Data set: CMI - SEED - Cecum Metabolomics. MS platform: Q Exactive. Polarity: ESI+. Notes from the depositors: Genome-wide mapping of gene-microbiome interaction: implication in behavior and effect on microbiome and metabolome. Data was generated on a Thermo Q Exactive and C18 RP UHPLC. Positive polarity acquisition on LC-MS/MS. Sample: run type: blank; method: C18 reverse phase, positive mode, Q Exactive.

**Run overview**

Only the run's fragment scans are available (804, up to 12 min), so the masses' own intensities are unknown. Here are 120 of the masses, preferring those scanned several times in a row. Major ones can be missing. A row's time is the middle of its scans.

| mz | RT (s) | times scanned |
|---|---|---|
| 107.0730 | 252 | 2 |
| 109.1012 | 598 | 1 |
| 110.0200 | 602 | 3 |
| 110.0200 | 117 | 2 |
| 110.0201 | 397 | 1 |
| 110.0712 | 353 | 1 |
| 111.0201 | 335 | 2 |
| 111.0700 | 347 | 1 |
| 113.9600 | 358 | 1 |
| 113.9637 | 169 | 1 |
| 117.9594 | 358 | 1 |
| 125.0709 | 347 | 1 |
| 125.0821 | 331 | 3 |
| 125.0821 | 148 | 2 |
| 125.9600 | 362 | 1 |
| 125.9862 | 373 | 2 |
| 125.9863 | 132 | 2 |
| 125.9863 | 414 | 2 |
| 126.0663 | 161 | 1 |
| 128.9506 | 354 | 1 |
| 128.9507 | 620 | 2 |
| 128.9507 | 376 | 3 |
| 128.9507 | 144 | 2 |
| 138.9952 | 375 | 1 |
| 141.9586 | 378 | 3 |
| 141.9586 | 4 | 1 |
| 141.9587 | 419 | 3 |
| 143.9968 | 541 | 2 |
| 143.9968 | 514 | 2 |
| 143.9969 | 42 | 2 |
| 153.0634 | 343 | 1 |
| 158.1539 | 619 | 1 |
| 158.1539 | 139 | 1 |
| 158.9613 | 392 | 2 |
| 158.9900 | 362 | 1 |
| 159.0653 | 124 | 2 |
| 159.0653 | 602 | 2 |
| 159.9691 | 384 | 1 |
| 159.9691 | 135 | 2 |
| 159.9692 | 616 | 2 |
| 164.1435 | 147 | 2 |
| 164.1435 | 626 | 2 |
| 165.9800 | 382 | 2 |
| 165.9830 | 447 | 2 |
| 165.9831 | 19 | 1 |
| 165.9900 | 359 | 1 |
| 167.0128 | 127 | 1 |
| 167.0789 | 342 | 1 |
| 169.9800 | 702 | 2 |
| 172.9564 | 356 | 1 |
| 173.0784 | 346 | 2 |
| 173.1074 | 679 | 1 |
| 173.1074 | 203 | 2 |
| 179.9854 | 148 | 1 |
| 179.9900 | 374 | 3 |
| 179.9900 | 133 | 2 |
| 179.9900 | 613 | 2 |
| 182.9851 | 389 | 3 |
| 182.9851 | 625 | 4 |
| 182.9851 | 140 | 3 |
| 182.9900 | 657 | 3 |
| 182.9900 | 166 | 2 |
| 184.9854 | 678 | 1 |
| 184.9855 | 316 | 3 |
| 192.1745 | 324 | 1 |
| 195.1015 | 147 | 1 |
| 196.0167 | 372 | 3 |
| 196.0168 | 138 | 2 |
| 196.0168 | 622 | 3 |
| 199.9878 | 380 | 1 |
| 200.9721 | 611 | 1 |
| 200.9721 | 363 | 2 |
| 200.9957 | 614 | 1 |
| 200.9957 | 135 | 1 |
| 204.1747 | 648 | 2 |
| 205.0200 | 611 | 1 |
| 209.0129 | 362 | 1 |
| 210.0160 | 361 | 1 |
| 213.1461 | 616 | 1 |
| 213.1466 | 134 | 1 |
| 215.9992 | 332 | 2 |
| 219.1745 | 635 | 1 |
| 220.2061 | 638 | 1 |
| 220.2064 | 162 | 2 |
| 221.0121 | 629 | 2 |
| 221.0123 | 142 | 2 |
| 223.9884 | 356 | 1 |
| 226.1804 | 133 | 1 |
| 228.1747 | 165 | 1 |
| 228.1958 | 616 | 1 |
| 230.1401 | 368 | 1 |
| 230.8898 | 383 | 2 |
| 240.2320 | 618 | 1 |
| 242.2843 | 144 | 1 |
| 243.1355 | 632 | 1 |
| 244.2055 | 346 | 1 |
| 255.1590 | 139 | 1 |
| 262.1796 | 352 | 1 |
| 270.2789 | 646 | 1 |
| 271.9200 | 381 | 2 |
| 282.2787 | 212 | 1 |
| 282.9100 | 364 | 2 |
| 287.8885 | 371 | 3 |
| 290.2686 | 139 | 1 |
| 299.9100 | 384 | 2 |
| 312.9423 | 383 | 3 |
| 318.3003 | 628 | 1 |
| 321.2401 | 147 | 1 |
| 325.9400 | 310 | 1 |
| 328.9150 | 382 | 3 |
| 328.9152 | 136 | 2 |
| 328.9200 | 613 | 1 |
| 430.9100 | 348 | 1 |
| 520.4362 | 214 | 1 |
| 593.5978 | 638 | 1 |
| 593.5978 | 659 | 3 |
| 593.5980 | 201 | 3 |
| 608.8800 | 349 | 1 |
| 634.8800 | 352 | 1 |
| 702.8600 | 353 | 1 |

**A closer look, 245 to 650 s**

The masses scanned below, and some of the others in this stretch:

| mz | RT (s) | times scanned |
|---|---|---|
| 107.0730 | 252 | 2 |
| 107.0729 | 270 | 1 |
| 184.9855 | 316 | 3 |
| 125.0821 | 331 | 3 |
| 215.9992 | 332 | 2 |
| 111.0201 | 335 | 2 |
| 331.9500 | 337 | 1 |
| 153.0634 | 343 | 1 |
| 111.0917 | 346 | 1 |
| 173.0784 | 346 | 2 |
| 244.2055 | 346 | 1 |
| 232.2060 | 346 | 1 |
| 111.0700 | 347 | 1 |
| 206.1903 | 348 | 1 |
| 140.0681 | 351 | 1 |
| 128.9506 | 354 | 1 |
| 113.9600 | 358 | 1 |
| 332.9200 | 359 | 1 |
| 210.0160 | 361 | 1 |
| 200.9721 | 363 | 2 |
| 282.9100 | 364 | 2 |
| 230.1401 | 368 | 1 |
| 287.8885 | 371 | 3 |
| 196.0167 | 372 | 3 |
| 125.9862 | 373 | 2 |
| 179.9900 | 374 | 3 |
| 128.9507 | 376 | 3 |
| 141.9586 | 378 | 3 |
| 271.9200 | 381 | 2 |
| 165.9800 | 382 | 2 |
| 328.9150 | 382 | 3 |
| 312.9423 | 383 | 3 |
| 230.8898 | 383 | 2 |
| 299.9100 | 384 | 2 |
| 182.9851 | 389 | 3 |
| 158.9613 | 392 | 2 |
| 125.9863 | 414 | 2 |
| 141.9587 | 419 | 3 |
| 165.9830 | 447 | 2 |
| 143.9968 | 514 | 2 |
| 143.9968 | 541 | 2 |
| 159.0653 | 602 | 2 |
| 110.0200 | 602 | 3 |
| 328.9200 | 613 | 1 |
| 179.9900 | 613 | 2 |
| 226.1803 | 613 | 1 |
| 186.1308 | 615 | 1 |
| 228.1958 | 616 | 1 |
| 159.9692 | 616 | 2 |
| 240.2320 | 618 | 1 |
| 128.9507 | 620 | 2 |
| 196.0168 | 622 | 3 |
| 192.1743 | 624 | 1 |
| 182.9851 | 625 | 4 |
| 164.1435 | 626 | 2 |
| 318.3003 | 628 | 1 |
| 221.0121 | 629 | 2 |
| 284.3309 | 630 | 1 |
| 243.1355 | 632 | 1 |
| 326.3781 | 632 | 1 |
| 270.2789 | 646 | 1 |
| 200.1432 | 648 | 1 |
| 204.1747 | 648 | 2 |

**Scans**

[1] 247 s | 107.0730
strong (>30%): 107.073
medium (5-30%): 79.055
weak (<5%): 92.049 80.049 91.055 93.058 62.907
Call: Unassigned.

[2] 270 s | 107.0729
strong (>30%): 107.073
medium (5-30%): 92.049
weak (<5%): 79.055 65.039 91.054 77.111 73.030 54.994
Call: Unknown.

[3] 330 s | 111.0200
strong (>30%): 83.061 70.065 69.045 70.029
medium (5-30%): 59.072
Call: Unknown.

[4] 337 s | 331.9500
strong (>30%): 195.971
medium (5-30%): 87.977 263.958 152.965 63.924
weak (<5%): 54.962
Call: Reads as inorganic or metal-containing ion.

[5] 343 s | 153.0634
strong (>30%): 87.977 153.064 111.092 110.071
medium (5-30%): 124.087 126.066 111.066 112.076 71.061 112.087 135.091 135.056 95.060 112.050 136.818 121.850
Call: Not annotated.

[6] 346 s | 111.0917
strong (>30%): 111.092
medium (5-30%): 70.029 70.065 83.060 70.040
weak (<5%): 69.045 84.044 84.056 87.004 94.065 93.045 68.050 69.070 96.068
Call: Ion formula C6H11N2+; adduct and structure open. A better scan would help confirm this.

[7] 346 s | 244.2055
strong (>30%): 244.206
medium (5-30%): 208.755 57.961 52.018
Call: Tentative composition C17H26N+.

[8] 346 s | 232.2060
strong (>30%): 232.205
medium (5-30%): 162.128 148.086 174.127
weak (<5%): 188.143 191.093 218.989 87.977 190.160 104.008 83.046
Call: C16H26N+; most likely C16H25N as [M+H]+. No structure assigned.

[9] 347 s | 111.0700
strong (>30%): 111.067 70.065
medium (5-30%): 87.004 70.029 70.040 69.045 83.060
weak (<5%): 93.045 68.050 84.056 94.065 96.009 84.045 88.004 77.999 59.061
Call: No annotation.

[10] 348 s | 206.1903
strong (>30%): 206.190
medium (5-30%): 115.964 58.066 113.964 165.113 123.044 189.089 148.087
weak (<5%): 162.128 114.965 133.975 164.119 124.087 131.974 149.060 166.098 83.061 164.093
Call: Tentative composition C14H24N+.

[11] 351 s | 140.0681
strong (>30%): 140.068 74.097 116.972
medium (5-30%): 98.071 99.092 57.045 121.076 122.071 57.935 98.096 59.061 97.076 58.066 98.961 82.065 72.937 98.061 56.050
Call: Not annotated.

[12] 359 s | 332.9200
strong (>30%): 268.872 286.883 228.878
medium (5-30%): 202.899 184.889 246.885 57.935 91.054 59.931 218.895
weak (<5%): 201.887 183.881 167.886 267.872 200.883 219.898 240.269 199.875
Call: Reads as inorganic or metal-containing ion.

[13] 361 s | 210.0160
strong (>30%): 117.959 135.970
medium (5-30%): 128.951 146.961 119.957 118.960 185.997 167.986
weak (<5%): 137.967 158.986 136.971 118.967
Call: Reads as inorganic or metal-containing ion.

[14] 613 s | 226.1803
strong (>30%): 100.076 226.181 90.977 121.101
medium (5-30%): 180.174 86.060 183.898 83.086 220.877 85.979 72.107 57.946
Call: Tentative composition C13H24NO2+.
Assigned peaks:
83.086 C6H11+
86.060 C4H8NO+
100.076 C5H10NO+
121.101 C9H13+
180.174 C12H22N+
226.181 C13H24NO2+ (precursor)

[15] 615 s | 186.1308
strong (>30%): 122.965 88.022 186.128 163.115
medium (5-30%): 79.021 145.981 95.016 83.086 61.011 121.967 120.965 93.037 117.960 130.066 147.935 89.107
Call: Unknown.

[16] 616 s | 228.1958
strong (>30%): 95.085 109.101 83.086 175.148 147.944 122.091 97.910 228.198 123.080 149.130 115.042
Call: Ion formula C13H26NO2+; adduct and structure open.
Assigned peaks:
83.086 C6H11+
95.085 C7H11+
109.101 C8H13+
123.080 C8H11O+
175.148 C13H19+
228.198 C13H26NO2+ (precursor)

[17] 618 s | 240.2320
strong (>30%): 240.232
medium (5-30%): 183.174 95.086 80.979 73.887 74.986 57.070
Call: Ion formula C15H30NO+; adduct and structure open.
Assigned peaks:
57.070 C4H9+
95.086 C7H11+
183.174 C12H23O+
240.232 C15H30NO+ (precursor)

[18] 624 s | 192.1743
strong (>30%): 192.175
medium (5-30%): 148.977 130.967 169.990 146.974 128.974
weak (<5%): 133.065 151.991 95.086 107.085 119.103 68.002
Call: Unassigned.

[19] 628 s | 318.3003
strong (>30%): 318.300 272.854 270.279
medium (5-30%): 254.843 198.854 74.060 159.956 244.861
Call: Tentative composition C18H40NO3+.

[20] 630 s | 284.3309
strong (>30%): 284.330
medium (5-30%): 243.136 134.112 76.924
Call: Tentative composition C19H42N+.

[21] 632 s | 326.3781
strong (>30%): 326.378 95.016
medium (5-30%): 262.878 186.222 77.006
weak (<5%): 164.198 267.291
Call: Tentative composition C22H48N+.

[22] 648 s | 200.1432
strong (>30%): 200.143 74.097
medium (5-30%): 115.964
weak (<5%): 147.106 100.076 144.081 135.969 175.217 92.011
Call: Tentative composition C14H18N+.
Assigned peaks:
74.097 C4H12N+
144.081 C10H10N+
200.143 C14H18N+ (precursor)

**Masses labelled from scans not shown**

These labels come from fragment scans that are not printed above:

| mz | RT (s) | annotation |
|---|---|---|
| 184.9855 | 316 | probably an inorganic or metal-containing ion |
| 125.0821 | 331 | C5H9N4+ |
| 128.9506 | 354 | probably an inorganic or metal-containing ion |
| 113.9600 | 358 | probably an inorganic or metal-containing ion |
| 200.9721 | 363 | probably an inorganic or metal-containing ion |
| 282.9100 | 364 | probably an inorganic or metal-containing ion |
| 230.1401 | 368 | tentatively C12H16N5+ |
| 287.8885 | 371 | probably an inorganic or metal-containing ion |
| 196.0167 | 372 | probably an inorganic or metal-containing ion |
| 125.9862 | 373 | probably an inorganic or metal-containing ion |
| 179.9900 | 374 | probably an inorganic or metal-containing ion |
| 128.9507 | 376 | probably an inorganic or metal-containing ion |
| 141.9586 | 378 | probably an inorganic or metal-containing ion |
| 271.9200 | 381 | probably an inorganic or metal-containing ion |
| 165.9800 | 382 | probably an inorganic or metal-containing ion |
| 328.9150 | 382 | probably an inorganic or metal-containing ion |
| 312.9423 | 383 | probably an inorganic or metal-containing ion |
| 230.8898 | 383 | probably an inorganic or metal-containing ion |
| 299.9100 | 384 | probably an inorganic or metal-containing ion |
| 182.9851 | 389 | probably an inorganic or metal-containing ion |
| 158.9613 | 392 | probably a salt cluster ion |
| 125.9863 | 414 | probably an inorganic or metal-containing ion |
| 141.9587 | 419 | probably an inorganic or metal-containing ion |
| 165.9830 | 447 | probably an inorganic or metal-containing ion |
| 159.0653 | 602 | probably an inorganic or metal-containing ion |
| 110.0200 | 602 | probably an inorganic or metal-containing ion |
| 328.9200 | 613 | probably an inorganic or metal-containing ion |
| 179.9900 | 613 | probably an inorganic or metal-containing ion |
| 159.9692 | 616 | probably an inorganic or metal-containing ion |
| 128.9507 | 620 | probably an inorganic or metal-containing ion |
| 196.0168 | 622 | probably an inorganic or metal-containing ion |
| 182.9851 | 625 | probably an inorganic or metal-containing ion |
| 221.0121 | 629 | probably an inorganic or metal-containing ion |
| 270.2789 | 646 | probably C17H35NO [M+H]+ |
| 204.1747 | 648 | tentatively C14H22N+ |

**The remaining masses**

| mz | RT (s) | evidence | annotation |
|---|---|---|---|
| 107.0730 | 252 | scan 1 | unknown |
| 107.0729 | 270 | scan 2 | unknown |
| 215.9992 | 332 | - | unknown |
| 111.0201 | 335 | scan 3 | unknown |
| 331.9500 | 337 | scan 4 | probably an inorganic or metal-containing ion |
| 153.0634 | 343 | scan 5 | unknown |
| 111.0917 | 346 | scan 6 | probably C6H11N2+ |
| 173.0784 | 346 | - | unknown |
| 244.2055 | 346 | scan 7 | tentatively C17H26N+ |
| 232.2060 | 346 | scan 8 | probably C16H25N [M+H]+ |
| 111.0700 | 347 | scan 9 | unknown |
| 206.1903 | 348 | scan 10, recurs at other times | tentatively C14H24N+ (perhaps background, or a peak's tail) |
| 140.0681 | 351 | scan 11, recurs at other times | unknown (perhaps background, or a peak's tail) |
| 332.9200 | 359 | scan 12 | probably an inorganic or metal-containing ion |
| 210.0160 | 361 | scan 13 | probably an inorganic or metal-containing ion |
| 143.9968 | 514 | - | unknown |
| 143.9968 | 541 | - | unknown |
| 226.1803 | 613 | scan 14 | tentatively C13H24NO2+ |
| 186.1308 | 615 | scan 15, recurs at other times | unknown (perhaps background, or a peak's tail) |
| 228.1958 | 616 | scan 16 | C13H26NO2+ |
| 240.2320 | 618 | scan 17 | C15H30NO+ |
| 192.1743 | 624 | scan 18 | unknown |
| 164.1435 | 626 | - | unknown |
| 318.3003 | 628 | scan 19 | tentatively C18H40NO3+ |
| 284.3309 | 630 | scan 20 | tentatively C19H42N+ |
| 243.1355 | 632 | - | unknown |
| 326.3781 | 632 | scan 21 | tentatively C22H48N+ |
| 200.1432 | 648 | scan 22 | tentatively C14H18N+ |